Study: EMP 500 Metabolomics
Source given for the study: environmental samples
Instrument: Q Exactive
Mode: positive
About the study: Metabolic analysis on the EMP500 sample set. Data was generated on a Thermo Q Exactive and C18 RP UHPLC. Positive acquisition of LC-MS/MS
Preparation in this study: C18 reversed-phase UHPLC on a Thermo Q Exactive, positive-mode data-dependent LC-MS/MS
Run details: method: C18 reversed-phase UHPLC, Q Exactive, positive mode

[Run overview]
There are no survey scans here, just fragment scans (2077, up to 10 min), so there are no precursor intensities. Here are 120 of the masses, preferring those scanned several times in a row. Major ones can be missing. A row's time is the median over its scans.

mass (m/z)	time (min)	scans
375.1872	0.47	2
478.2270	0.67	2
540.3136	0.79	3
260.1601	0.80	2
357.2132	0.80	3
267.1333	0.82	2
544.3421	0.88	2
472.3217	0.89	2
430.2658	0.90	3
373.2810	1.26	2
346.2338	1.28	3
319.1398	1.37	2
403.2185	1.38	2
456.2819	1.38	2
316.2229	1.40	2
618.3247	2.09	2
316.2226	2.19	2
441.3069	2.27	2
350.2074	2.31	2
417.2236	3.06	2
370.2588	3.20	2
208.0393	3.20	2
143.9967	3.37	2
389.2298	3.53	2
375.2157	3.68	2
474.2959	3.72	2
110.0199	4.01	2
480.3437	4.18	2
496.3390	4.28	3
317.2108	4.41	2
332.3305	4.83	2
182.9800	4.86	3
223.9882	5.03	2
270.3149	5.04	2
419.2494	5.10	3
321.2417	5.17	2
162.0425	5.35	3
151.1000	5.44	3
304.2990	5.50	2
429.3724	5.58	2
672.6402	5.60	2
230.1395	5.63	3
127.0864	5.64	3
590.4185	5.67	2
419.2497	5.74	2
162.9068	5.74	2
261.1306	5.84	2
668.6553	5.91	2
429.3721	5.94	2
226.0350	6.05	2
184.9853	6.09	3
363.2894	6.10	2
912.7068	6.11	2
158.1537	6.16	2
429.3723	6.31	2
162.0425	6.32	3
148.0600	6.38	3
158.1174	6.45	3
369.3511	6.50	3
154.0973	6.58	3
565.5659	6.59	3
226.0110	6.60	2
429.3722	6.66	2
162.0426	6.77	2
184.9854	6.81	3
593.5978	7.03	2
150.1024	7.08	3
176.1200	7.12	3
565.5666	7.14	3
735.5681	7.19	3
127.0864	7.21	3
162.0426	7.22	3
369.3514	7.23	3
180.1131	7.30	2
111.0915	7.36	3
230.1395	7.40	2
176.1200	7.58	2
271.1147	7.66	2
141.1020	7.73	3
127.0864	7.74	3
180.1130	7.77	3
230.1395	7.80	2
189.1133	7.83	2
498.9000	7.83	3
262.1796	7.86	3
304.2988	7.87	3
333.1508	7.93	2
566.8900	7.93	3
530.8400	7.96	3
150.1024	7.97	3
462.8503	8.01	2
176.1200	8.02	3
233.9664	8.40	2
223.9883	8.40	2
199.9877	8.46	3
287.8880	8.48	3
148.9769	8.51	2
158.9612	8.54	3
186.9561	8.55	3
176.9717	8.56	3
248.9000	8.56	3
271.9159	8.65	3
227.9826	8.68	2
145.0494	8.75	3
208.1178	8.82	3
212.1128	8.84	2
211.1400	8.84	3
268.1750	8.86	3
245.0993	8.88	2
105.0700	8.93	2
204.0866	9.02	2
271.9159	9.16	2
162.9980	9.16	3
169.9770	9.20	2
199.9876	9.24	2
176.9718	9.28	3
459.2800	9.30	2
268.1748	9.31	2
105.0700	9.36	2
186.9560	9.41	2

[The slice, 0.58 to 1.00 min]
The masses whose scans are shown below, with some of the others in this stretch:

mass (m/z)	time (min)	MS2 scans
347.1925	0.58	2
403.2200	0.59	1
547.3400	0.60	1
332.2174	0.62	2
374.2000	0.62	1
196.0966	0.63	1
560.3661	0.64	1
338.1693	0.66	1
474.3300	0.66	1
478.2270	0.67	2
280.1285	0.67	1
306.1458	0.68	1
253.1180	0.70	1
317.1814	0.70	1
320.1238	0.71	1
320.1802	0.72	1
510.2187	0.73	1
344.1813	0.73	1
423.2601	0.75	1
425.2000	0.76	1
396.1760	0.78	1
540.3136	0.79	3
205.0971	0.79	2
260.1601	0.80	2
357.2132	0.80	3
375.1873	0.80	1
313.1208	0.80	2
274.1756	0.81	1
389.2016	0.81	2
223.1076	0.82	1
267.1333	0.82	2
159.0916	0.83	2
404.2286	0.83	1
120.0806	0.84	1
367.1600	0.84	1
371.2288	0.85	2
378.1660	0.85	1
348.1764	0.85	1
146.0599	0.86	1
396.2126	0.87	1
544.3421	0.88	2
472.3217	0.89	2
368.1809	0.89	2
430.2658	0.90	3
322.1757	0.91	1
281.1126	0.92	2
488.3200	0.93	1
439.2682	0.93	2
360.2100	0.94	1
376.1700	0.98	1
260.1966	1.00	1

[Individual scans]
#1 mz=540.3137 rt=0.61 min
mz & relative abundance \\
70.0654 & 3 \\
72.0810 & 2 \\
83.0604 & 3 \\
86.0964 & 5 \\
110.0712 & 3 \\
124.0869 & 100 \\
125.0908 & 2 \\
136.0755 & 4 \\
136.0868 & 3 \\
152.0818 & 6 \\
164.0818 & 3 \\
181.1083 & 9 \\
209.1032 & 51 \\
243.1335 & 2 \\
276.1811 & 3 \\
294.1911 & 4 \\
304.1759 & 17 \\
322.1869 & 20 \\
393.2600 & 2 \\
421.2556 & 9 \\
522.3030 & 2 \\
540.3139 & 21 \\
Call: C24H42N7O7+; most likely C24H41N7O7 as [M+H]+. No structure assigned. (p = 0.90). Likely class: Polypeptides.
Annotated peaks: 540.3139 = C24H42N7O7+ (precursor) | 421.2556 = C20H33N6O4+ | 209.1032 = C9H13N4O2+ | 181.1083 = C8H13N4O+ | 152.0818 = C7H10N3O+ | 124.0869 = C6H10N3+ | 86.0964 = C5H12N+

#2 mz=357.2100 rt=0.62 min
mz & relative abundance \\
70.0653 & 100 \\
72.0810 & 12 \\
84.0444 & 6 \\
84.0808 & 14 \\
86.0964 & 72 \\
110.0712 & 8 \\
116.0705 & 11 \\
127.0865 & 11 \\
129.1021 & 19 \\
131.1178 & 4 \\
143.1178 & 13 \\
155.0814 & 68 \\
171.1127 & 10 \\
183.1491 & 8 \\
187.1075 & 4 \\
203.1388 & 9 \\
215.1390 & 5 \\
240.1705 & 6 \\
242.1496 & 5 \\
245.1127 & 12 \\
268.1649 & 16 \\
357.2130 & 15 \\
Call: Best ion formula, uncertain: C16H29N4O5+. (p = 0.76).
Annotated peaks: 357.2130 = C16H29N4O5+ (precursor) | 268.1649 = C13H22N3O3+ | 245.1127 = C10H17N2O5+ | 242.1496 = C11H20N3O3+ | 240.1705 = C12H22N3O2+ | 215.1390 = C10H19N2O3+ | 203.1388 = C9H19N2O3+ | 187.1075 = C8H15N2O3+ | 183.1491 = C10H19N2O+ | 171.1127 = C8H15N2O2+ | 155.0814 = C7H11N2O2+ | 143.1178 = C7H15N2O+ | 129.1021 = C6H13N2O+ | 127.0865 = C6H11N2O+ | 116.0705 = C5H10NO2+ | 110.0712 = C5H8N3+ | 86.0964 = C5H12N+ | 84.0808 = C5H10N+ | 84.0444 = C4H6NO+ | 72.0810 = C4H10N+ | 70.0653 = C4H8N+

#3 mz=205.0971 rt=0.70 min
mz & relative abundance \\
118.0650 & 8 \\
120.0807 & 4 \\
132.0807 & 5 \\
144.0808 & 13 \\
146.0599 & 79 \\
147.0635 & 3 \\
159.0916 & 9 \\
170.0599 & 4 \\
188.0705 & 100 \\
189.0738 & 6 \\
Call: Putatively Tryptophan (C11H12N2O2, [M+H]+): NC(Cc1c[nH]c2ccccc12)C(=O)O The isomer O=C(O)CNCc1c[nH]c2ccccc12 fits about as well. Compound class: Organoheterocyclic compounds / Indoles and derivatives.
Annotated peaks: 188.0705 = C11H10NO2+ | 170.0599 = C11H8NO+ | 159.0916 = C10H11N2+ | 146.0599 = C9H8NO+ | 144.0808 = C10H10N+ | 132.0807 = C9H10N+ | 118.0650 = C8H8N+

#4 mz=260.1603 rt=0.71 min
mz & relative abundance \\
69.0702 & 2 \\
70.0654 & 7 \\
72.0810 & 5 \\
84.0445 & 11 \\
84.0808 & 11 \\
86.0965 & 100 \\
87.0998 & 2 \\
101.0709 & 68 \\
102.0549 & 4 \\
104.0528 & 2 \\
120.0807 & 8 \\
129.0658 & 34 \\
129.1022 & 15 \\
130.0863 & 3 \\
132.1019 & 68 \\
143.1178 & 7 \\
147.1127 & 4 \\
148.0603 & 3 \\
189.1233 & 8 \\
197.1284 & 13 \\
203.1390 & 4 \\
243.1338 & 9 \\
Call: The ion is C11H22N3O4+. (p = 1.00). Likely class: Carboxylic acids and derivatives.
Annotated peaks: 243.1338 = C11H19N2O4+ | 197.1284 = C10H17N2O2+ | 189.1233 = C8H17N2O3+ | 143.1178 = C7H15N2O+ | 132.1019 = C6H14NO2+ | 129.1022 = C6H13N2O+ | 129.0658 = C5H9N2O2+ | 120.0807 = C8H10N+ | 102.0549 = C4H8NO2+ | 101.0709 = C4H9N2O+ | 86.0965 = C5H12N+ | 84.0808 = C5H10N+ | 84.0445 = C4H6NO+ | 72.0810 = C4H10N+ | 70.0654 = C4H8N+

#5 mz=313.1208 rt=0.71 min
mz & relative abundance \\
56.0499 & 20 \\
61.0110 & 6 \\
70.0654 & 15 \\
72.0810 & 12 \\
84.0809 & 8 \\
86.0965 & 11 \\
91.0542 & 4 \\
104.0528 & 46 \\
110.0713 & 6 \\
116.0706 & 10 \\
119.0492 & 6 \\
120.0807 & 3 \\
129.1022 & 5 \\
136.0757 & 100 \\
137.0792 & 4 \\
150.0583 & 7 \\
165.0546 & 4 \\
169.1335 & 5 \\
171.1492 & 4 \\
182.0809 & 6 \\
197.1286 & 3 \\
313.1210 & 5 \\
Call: C14H21N2O4S+; most likely C14H20N2O4S as [M+H]+. No structure assigned. (p = 0.90). Likely class: Carboxylic acids and derivatives.
Possible structures for C14H20N2O4S [M+H]+ (probability): Methionyl-tyrosine, CSCCC(N)C(=O)NC(Cc1ccc(O)cc1)C(=O)O: 49% | Tyr-Met, CSCCC(NC(=O)C(N)Cc1ccc(O)cc1)C(=O)O: 4% | something else: 47%
Annotated peaks: 313.1210 = C14H21N2O4S+ (precursor) | 182.0809 = C9H12NO3+ | 169.1335 = C9H17N2O+ | 150.0583 = C5H12NO2S+ | 136.0757 = C8H10NO+ | 129.1022 = C6H13N2O+ | 119.0492 = C8H7O+ | 116.0706 = C5H10NO2+ | 104.0528 = C4H10NS+ | 86.0965 = C5H12N+ | 84.0809 = C5H10N+ | 72.0810 = C4H10N+ | 70.0654 = C4H8N+ | 61.0110 = C2H5S+ | 56.0499 = C3H6N+

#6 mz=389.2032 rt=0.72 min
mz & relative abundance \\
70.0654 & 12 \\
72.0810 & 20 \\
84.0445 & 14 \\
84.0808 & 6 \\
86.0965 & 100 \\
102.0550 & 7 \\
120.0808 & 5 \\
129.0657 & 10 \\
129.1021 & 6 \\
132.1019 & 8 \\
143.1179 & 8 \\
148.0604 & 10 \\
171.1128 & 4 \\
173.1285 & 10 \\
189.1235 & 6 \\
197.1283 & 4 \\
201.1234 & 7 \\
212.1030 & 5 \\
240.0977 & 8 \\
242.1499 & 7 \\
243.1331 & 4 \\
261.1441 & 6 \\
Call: C16H29N4O7+; most likely C16H28N4O7 as [M+H]+. No structure assigned. (p = 0.95).
Annotated peaks: 261.1441 = C11H21N2O5+ | 243.1331 = C11H19N2O4+ | 242.1499 = C11H20N3O3+ | 240.0977 = C10H14N3O4+ | 212.1030 = C9H14N3O3+ | 201.1234 = C9H17N2O3+ | 197.1283 = C10H17N2O2+ | 189.1235 = C8H17N2O3+ | 173.1285 = C8H17N2O2+ | 171.1128 = C8H15N2O2+ | 148.0604 = C5H10NO4+ | 143.1179 = C7H15N2O+ | 132.1019 = C6H14NO2+ | 129.1021 = C6H13N2O+ | 129.0657 = C5H9N2O2+ | 120.0808 = C8H10N+ | 102.0550 = C4H8NO2+ | 86.0965 = C5H12N+ | 84.0808 = C5H10N+ | 84.0445 = C4H6NO+ | 72.0810 = C4H10N+ | 70.0654 = C4H8N+

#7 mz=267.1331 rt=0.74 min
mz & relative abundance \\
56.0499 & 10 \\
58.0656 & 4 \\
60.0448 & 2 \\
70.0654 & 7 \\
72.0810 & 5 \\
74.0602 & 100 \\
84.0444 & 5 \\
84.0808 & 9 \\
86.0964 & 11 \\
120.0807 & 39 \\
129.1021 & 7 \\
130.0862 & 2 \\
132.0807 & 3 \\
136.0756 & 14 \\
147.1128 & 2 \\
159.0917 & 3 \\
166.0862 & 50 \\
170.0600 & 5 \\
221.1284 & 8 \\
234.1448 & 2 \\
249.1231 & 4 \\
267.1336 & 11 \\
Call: Level 2: H-Thr-Phe-OH | C13H18N2O4 | [M+H]+ | CC(O)C(N)C(=O)NC(Cc1ccccc1)C(=O)O. (Carboxylic acids and derivatives).
Annotated peaks: 267.1336 = C13H19N2O4+ (precursor) | 249.1231 = C13H17N2O3+ | 221.1284 = C12H17N2O2+ | 166.0862 = C9H12NO2+ | 147.1128 = C6H15N2O2+ | 136.0756 = C8H10NO+ | 130.0862 = C6H12NO2+ | 129.1021 = C6H13N2O+ | 120.0807 = C8H10N+ phenylalanine immonium | 86.0964 = C5H12N+ | 84.0808 = C5H10N+ | 84.0444 = C4H6NO+ | 74.0602 = C3H8NO+ | 72.0810 = C4H10N+ | 70.0654 = C4H8N+ | 58.0656 = C3H8N+ | 56.0499 = C3H6N+

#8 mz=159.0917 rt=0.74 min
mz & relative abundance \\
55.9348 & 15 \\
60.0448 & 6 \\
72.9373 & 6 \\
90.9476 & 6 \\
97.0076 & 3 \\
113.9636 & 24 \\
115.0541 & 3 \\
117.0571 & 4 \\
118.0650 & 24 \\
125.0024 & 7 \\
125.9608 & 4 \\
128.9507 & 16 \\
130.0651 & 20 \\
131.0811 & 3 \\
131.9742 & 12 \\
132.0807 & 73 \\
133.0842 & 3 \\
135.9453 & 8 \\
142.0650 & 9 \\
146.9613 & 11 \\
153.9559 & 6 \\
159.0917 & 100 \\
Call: The ion is C10H11N2+. Possibly formed in the source. (p = 0.96).
Annotated peaks: 159.0917 = C10H11N2+ (precursor) | 142.0650 = C10H8N+ | 132.0807 = C9H10N+ | 130.0651 = C9H8N+ | 118.0650 = C8H8N+ | 115.0541 = C9H7+

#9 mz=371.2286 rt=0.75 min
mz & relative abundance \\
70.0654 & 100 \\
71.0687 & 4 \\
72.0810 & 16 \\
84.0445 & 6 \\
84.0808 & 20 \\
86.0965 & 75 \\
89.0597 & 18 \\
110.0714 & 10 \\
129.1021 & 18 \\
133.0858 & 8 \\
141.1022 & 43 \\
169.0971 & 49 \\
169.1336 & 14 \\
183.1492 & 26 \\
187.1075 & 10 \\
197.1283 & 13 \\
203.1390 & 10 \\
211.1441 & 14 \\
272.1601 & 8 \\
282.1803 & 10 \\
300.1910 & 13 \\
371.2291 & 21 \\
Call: C17H31N4O5+; most likely C17H30N4O5 as [M+H]+. No structure assigned. (p = 0.97). Likely class: Polypeptides.
Possible structures for C17H30N4O5 [M+H]+ (probability): CCC(C)C(NC(=O)C1CCCN1C(=O)C(C)N)C(=O)NC(C)C(=O)O (in silico): 19% | something else: 81%
Annotated peaks: 371.2291 = C17H31N4O5+ (precursor) | 300.1910 = C14H26N3O4+ | 282.1803 = C14H24N3O3+ | 272.1601 = C12H22N3O4+ | 211.1441 = C11H19N2O2+ | 203.1390 = C9H19N2O3+ | 197.1283 = C10H17N2O2+ | 187.1075 = C8H15N2O3+ | 183.1492 = C10H19N2O+ | 169.1336 = C9H17N2O+ | 169.0971 = C8H13N2O2+ | 141.1022 = C7H13N2O+ | 129.1021 = C6H13N2O+ | 110.0714 = C5H8N3+ | 86.0965 = C5H12N+ | 84.0808 = C5H10N+ | 84.0445 = C4H6NO+ | 72.0810 = C4H10N+ | 70.0654 = C4H8N+

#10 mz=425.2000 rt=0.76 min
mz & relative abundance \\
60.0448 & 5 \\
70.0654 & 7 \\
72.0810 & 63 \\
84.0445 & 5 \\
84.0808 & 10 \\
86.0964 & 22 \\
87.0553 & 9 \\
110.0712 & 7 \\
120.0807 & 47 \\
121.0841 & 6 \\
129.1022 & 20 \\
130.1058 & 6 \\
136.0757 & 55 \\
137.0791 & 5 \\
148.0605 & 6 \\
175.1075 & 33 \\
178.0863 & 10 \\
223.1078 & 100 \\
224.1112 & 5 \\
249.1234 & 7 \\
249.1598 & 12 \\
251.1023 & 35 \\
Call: C19H29N4O7+; most likely C19H28N4O7 as [M+H]+. No structure assigned. (p = 0.97). Likely class: Polypeptides.
Possible structures for C19H28N4O7 [M+H]+ (probability): CC(C)C(NC(=O)C(Cc1ccc(O)cc1)NC(=O)C(N)CO)C(=O)NCC(=O)O (in silico): 20% | something else: 80%
Annotated peaks: 251.1023 = C12H15N2O4+ | 249.1598 = C14H21N2O2+ | 249.1234 = C13H17N2O3+ | 223.1078 = C11H15N2O3+ | 178.0863 = C10H12NO2+ | 175.1075 = C7H15N2O3+ | 148.0605 = C5H10NO4+ | 136.0757 = C8H10NO+ | 129.1022 = C6H13N2O+ | 120.0807 = C8H10N+ | 110.0712 = C5H8N3+ | 87.0553 = C3H7N2O+ | 86.0964 = C5H12N+ | 84.0808 = C5H10N+ | 84.0445 = C4H6NO+ | 72.0810 = C4H10N+ | 70.0654 = C4H8N+ | 60.0448 = C2H6NO+

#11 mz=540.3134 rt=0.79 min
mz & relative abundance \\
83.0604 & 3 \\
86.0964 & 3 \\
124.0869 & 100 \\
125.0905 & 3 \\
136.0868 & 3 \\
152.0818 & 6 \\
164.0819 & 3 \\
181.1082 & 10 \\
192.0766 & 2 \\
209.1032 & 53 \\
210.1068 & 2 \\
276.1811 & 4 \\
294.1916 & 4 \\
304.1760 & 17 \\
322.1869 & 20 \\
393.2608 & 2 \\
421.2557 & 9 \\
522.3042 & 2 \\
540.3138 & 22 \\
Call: C24H42N7O7+; most likely C24H41N7O7 as [M+H]+. No structure assigned. (p = 0.90). Likely class: Polypeptides.
Annotated peaks: 540.3138 = C24H42N7O7+ (precursor) | 421.2557 = C20H33N6O4+ | 209.1032 = C9H13N4O2+ | 181.1082 = C8H13N4O+ | 152.0818 = C7H10N3O+ | 124.0869 = C6H10N3+

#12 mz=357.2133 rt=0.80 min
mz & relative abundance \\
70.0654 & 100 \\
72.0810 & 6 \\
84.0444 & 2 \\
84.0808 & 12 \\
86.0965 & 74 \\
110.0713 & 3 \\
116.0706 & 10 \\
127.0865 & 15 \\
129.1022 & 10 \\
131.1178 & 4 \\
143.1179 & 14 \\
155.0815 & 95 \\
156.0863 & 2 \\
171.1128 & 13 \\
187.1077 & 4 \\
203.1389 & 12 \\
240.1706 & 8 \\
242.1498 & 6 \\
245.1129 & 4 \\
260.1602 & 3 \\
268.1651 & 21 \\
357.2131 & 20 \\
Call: C16H29N4O5+; most likely C16H28N4O5 as [M+H]+. No structure assigned. (p = 0.98). Likely class: Polypeptides.
Possible structures for C16H28N4O5 [M+H]+ (probability): CCC(C)C(NC(=O)CNC(=O)C1CCCN1)C(=O)NC(C)C(=O)O (in silico): 8% | CC(C)CC(NC(=O)CNC(=O)C1CCCN1)C(=O)NC(C)C(=O)O (in silico): 3% | something else: 89%
Annotated peaks: 357.2131 = C16H29N4O5+ (precursor) | 268.1651 = C13H22N3O3+ | 245.1129 = C10H17N2O5+ | 242.1498 = C11H20N3O3+ | 240.1706 = C12H22N3O2+ | 203.1389 = C9H19N2O3+ | 171.1128 = C8H15N2O2+ | 155.0815 = C7H11N2O2+ | 143.1179 = C7H15N2O+ | 131.1178 = C6H15N2O+ | 129.1022 = C6H13N2O+ | 127.0865 = C6H11N2O+ | 116.0706 = C5H10NO2+ | 86.0965 = C5H12N+ | 84.0808 = C5H10N+ | 72.0810 = C4H10N+ | 70.0654 = C4H8N+

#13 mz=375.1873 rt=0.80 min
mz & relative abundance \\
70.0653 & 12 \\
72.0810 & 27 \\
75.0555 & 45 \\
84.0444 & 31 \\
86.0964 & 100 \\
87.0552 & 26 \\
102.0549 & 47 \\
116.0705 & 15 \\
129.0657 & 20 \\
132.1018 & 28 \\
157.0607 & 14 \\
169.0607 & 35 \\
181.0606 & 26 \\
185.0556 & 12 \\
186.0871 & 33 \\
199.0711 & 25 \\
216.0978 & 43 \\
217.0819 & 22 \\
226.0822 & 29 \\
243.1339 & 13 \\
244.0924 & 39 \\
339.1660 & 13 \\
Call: C15H27N4O7+; most likely C15H26N4O7 as [M+H]+. No structure assigned. (p = 0.97).
Possible structures for C15H26N4O7 [M+H]+ (probability): Asn-Glu-Ile, CCC(C)C(NC(=O)C(CCC(=O)O)NC(=O)C(N)CC(N)=O)C(=O)O: 9% | Asn-Glu-Leu, CC(C)CC(NC(=O)C(CCC(=O)O)NC(=O)C(N)CC(N)=O)C(=O)O: 6% | something else: 85%
Annotated peaks: 339.1660 = C15H23N4O5+ | 244.0924 = C9H14N3O5+ | 243.1339 = C11H19N2O4+ | 226.0822 = C9H12N3O4+ | 217.0819 = C8H13N2O5+ | 216.0978 = C8H14N3O4+ | 199.0711 = C8H11N2O4+ | 186.0871 = C7H12N3O3+ | 185.0556 = C7H9N2O4+ | 181.0606 = C8H9N2O3+ | 169.0607 = C7H9N2O3+ | 157.0607 = C6H9N2O3+ | 132.1018 = C6H14NO2+ | 129.0657 = C5H9N2O2+ | 116.0705 = C5H10NO2+ | 102.0549 = C4H8NO2+ | 87.0552 = C3H7N2O+ | 86.0964 = C5H12N+ | 84.0444 = C4H6NO+ | 75.0555 = C2H7N2O+ | 72.0810 = C4H10N+ | 70.0653 = C4H8N+

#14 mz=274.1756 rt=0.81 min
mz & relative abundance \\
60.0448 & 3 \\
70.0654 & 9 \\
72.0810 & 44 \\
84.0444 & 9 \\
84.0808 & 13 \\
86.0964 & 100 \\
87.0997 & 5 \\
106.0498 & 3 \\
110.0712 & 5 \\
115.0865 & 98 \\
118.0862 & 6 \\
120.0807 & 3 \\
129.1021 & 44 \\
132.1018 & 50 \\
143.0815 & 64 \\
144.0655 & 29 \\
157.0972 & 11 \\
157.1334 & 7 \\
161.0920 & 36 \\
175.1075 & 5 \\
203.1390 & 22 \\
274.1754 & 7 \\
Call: C12H24N3O4+; most likely C12H23N3O4 as [M+H]+. No structure assigned. (p = 0.98).
Annotated peaks: 274.1754 = C12H24N3O4+ (precursor) | 203.1390 = C9H19N2O3+ | 175.1075 = C7H15N2O3+ | 161.0920 = C6H13N2O3+ | 157.1334 = C8H17N2O+ | 157.0972 = C7H13N2O2+ | 144.0655 = C6H10NO3+ | 143.0815 = C6H11N2O2+ | 132.1018 = C6H14NO2+ | 129.1021 = C6H13N2O+ | 118.0862 = C5H12NO2+ | 115.0865 = C5H11N2O+ | 110.0712 = C5H8N3+ | 86.0964 = C5H12N+ | 84.0808 = C5H10N+ | 84.0444 = C4H6NO+ | 72.0810 = C4H10N+ | 70.0654 = C4H8N+

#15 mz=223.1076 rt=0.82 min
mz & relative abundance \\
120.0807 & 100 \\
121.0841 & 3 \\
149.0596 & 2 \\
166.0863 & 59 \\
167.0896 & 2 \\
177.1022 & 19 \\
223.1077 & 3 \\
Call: Putatively Glycyl-L-phenylalanine (C11H14N2O3, [M+H]+): NCC(=O)NC(Cc1ccccc1)C(=O)O. Belongs to Organic acids and derivatives / Carboxylic acids and derivatives.
Annotated peaks: 223.1077 = C11H15N2O3+ (precursor) | 177.1022 = C10H13N2O+ | 166.0863 = C9H12NO2+ | 149.0596 = C9H9O2+ | 120.0807 = C8H10N+ phenylalanine immonium

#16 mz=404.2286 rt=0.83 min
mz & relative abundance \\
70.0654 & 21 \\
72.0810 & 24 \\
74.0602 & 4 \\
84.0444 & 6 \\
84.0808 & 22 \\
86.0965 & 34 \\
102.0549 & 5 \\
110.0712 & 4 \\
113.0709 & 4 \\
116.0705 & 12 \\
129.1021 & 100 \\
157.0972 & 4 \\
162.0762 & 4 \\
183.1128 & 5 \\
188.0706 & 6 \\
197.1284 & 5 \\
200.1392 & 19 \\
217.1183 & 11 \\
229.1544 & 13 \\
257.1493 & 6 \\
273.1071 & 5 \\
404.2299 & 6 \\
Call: C20H30N5O4+; most likely C20H29N5O4 as [M+H]+. No structure assigned. (p = 0.78).
Annotated peaks: 404.2299 = C20H30N5O4+ (precursor) | 257.1493 = C12H21N2O4+ | 229.1544 = C11H21N2O3+ | 217.1183 = C9H17N2O4+ | 200.1392 = C9H18N3O2+ | 197.1284 = C10H17N2O2+ | 188.0706 = C11H10NO2+ | 183.1128 = C9H15N2O2+ | 157.0972 = C7H13N2O2+ | 129.1021 = C6H13N2O+ | 116.0705 = C5H10NO2+ | 102.0549 = C4H8NO2+ | 86.0965 = C5H12N+ | 84.0808 = C5H10N+ | 84.0444 = C4H6NO+ | 74.0602 = C3H8NO+ | 72.0810 = C4H10N+ | 70.0654 = C4H8N+

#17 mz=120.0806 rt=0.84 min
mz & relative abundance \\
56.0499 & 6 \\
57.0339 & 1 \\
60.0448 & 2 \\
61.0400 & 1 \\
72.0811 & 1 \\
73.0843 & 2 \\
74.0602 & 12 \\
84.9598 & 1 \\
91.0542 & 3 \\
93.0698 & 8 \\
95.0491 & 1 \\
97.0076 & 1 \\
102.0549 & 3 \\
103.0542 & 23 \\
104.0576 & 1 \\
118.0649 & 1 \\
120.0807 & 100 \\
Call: The ion is C8H10N+. Possibly formed in the source. (p = 1.00).
Annotated peaks: 120.0807 = C8H10N+ (precursor) | 103.0542 = C8H7+ | 93.0698 = C7H9+ | 91.0542 = C7H7+ | 56.0499 = C3H6N+

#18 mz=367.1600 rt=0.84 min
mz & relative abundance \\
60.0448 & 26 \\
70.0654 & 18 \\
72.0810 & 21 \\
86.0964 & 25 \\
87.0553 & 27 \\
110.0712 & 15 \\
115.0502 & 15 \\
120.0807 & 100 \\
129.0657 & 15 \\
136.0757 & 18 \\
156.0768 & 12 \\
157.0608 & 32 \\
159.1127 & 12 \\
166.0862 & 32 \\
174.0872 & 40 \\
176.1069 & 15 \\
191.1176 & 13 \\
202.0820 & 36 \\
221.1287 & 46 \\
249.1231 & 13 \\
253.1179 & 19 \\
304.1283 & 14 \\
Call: C16H23N4O6+; most likely C16H22N4O6 as [M+H]+. No structure assigned. (p = 0.98).
Possible structures for C16H22N4O6 [M+H]+ (probability): Asn-Ser-Phe, NC(=O)CC(N)C(=O)NC(CO)C(=O)NC(Cc1ccccc1)C(=O)O: 45% | Ser-Asn-Phe, NC(=O)CC(NC(=O)C(N)CO)C(=O)NC(Cc1ccccc1)C(=O)O: 6% | something else: 49%
Annotated peaks: 304.1283 = C15H18N3O4+ | 253.1179 = C12H17N2O4+ | 249.1231 = C13H17N2O3+ | 221.1287 = C12H17N2O2+ | 202.0820 = C7H12N3O4+ | 191.1176 = C11H15N2O+ | 176.1069 = C11H14NO+ | 174.0872 = C6H12N3O3+ | 166.0862 = C9H12NO2+ | 159.1127 = C7H15N2O2+ | 157.0608 = C6H9N2O3+ | 156.0768 = C6H10N3O2+ | 136.0757 = C8H10NO+ | 129.0657 = C5H9N2O2+ | 120.0807 = C8H10N+ | 115.0502 = C4H7N2O2+ | 110.0712 = C5H8N3+ | 87.0553 = C3H7N2O+ | 86.0964 = C5H12N+ | 72.0810 = C4H10N+ | 70.0654 = C4H8N+ | 60.0448 = C2H6NO+

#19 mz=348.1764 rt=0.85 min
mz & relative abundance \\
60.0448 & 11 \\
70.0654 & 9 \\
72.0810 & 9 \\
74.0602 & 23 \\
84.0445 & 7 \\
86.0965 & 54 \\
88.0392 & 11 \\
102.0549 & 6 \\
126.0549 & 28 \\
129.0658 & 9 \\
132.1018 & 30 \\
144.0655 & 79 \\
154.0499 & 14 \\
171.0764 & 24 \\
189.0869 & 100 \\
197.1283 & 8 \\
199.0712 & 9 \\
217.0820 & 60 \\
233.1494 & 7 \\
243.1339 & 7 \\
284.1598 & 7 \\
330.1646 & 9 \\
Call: C14H26N3O7+; most likely C14H25N3O7 as [M+H]+. No structure assigned. (p = 1.00).
Possible structures for C14H25N3O7 [M+H]+ (probability): Asp-Thr-Leu, CC(C)CC(NC(=O)C(NC(=O)C(N)CC(=O)O)C(C)O)C(=O)O: 10% | Asp-Thr-Ile, CCC(C)C(NC(=O)C(NC(=O)C(N)CC(=O)O)C(C)O)C(=O)O: 8% | something else: 82%
Annotated peaks: 330.1646 = C14H24N3O6+ | 284.1598 = C13H22N3O4+ | 243.1339 = C11H19N2O4+ | 233.1494 = C10H21N2O4+ | 217.0820 = C8H13N2O5+ | 199.0712 = C8H11N2O4+ | 197.1283 = C10H17N2O2+ | 189.0869 = C7H13N2O4+ | 171.0764 = C7H11N2O3+ | 154.0499 = C7H8NO3+ | 144.0655 = C6H10NO3+ | 132.1018 = C6H14NO2+ | 129.0658 = C5H9N2O2+ | 126.0549 = C6H8NO2+ | 102.0549 = C4H8NO2+ | 88.0392 = C3H6NO2+ | 86.0965 = C5H12N+ | 84.0445 = C4H6NO+ | 74.0602 = C3H8NO+ | 72.0810 = C4H10N+ | 70.0654 = C4H8N+ | 60.0448 = C2H6NO+

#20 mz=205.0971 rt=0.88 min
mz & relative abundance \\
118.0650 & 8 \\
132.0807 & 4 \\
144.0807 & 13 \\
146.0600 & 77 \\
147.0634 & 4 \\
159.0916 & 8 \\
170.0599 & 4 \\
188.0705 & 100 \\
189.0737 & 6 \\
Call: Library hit: Tryptophan; C11H12N2O2; [M+H]+; NC(Cc1c[nH]c2ccccc12)C(=O)O. The isomer O=C(O)CNCc1c[nH]c2ccccc12 fits about as well. Compound class: Organoheterocyclic compounds / Indoles and derivatives.
Annotated peaks: 188.0705 = C11H10NO2+ | 170.0599 = C11H8NO+ | 159.0916 = C10H11N2+ | 146.0600 = C9H8NO+ | 144.0807 = C10H10N+ | 132.0807 = C9H10N+ | 118.0650 = C8H8N+

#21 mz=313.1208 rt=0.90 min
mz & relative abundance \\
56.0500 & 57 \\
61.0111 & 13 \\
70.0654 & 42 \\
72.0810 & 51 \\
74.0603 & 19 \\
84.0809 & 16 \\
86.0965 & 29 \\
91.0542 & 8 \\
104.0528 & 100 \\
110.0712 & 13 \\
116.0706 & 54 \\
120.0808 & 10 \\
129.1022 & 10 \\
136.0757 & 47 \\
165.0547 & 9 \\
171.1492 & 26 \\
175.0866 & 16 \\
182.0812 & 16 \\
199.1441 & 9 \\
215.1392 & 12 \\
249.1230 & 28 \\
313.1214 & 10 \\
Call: [M+H]+ of C14H20N2O4S; probably Methionyl-tyrosine, CSCCC(N)C(=O)NC(Cc1ccc(O)cc1)C(=O)O or a near isomer. (p = 0.74). Likely class: Carboxylic acids and derivatives.
Annotated peaks: 313.1214 = C14H21N2O4S+ (precursor) | 249.1230 = C13H17N2O3+ | 215.1392 = C10H19N2O3+ | 199.1441 = C10H19N2O2+ | 182.0812 = C9H12NO3+ | 175.0866 = C10H11N2O+ | 165.0547 = C9H9O3+ | 136.0757 = C8H10NO+ | 129.1022 = C6H13N2O+ | 120.0808 = C8H10N+ | 116.0706 = C5H10NO2+ | 104.0528 = C4H10NS+ | 91.0542 = C7H7+ | 86.0965 = C5H12N+ | 84.0809 = C5H10N+ | 74.0603 = C3H8NO+ | 72.0810 = C4H10N+ | 70.0654 = C4H8N+ | 61.0111 = C2H5S+ | 56.0500 = C3H6N+

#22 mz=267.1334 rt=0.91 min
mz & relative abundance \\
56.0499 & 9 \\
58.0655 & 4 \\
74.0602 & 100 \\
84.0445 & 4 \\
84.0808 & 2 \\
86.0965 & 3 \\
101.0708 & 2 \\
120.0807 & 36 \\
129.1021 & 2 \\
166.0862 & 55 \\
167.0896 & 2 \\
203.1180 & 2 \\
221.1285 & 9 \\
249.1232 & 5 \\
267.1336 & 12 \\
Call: Neutral formula C13H18N2O4 ([M+H]+); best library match H-Thr-Phe-OH, SMILES C(=O)(O)C(Cc1ccccc1)NC(=O)C(N)C(C)O. Class: Organic acids and derivatives / Carboxylic acids and derivatives.
Annotated peaks: 267.1336 = C13H19N2O4+ (precursor) | 249.1232 = C13H17N2O3+ | 221.1285 = C12H17N2O2+ | 203.1180 = C12H15N2O+ | 166.0862 = C9H12NO2+ | 120.0807 = C8H10N+ phenylalanine immonium | 101.0708 = C4H9N2O+ | 86.0965 = C5H12N+ | 84.0808 = C5H10N+ | 84.0445 = C4H6NO+ | 74.0602 = C3H8NO+ | 58.0655 = C3H8N+ | 56.0499 = C3H6N+

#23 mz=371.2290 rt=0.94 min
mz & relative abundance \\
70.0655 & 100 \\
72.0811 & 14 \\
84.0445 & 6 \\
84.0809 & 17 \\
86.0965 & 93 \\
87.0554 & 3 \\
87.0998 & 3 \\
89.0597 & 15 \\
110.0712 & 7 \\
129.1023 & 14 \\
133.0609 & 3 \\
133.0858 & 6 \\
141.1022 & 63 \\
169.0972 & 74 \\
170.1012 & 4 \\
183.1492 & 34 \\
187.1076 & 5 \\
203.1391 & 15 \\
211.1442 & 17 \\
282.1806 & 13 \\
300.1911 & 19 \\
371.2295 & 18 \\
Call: C17H31N4O5+; most likely C17H30N4O5 as [M+H]+. No structure assigned. (p = 0.98). Likely class: Polypeptides.
Possible structures for C17H30N4O5 [M+H]+ (probability): CCC(C)C(NC(=O)C1CCCN1C(=O)C(C)N)C(=O)NC(C)C(=O)O (in silico): 19% | something else: 81%
Annotated peaks: 371.2295 = C17H31N4O5+ (precursor) | 300.1911 = C14H26N3O4+ | 282.1806 = C14H24N3O3+ | 211.1442 = C11H19N2O2+ | 203.1391 = C9H19N2O3+ | 187.1076 = C8H15N2O3+ | 183.1492 = C10H19N2O+ | 169.0972 = C8H13N2O2+ | 141.1022 = C7H13N2O+ | 129.1023 = C6H13N2O+ | 110.0712 = C5H8N3+ | 86.0965 = C5H12N+ | 84.0809 = C5H10N+ | 84.0445 = C4H6NO+ | 72.0811 = C4H10N+ | 70.0655 = C4H8N+

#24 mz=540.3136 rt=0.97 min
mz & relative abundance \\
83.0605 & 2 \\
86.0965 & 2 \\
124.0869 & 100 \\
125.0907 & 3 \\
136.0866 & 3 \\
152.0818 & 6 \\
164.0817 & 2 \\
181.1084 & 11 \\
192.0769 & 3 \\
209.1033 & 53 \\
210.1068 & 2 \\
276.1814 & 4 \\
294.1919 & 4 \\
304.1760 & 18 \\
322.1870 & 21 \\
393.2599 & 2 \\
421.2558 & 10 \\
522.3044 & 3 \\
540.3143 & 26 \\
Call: C24H42N7O7+; most likely C24H41N7O7 as [M+H]+. No structure assigned. (p = 0.90). Likely class: Polypeptides.
Annotated peaks: 540.3143 = C24H42N7O7+ (precursor) | 421.2558 = C20H33N6O4+ | 209.1033 = C9H13N4O2+ | 181.1084 = C8H13N4O+ | 152.0818 = C7H10N3O+ | 124.0869 = C6H10N3+

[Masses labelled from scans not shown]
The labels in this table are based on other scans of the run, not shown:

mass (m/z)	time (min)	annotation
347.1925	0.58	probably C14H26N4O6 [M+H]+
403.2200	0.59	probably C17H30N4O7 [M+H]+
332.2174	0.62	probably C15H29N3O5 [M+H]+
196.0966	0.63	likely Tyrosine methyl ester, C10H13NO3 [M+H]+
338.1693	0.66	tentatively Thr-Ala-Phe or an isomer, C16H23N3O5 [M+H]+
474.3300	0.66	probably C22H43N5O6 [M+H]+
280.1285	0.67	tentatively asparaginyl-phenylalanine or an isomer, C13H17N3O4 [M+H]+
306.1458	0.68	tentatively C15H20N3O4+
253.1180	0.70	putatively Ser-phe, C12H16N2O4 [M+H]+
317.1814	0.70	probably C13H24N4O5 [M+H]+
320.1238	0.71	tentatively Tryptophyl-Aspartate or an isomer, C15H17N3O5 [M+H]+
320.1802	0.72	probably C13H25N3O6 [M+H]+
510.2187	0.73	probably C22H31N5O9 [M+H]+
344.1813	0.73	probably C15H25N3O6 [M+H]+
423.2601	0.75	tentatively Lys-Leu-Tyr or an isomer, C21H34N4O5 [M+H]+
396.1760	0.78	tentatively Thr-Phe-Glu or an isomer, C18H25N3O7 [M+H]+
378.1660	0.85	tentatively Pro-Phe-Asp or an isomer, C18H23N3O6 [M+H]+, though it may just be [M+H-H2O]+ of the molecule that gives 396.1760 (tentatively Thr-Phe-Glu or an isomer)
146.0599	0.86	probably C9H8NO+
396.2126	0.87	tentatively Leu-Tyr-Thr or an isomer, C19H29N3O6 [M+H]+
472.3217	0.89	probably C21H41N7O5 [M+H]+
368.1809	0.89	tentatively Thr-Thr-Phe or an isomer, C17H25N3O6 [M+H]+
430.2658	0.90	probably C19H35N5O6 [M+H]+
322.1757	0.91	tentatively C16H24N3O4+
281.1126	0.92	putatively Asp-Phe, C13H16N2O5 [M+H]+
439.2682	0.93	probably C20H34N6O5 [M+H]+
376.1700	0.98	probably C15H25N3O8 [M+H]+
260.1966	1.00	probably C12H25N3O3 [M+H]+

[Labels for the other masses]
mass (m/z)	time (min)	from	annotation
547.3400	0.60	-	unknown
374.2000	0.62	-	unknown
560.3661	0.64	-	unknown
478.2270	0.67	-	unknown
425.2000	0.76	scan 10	probably C19H28N4O7 [M+H]+
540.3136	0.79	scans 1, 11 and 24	probably C24H41N7O7 [M+H]+
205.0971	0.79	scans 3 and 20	putatively Tryptophan or an isomer, C11H12N2O2 [M+H]+
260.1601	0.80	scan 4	C11H22N3O4+
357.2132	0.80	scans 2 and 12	probably C16H28N4O5 [M+H]+
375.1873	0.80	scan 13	probably C15H26N4O7 [M+H]+
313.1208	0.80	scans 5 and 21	likely Methionyl-tyrosine or an isomer, C14H20N2O4S [M+H]+
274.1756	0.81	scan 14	probably C12H23N3O4 [M+H]+
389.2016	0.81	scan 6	probably C16H28N4O7 [M+H]+
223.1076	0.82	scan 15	putatively Glycyl-L-phenylalanine, C11H14N2O3 [M+H]+
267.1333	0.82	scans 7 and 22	putatively H-Thr-Phe-OH, C13H18N2O4 [M+H]+
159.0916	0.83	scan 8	C10H11N2+
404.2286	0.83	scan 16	probably C20H29N5O4 [M+H]+
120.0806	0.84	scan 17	C8H10N+
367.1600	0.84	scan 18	probably C16H22N4O6 [M+H]+
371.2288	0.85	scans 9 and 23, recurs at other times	probably C17H30N4O5 [M+H]+ (perhaps background, or a peak's tail)
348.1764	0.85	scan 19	probably C14H25N3O7 [M+H]+
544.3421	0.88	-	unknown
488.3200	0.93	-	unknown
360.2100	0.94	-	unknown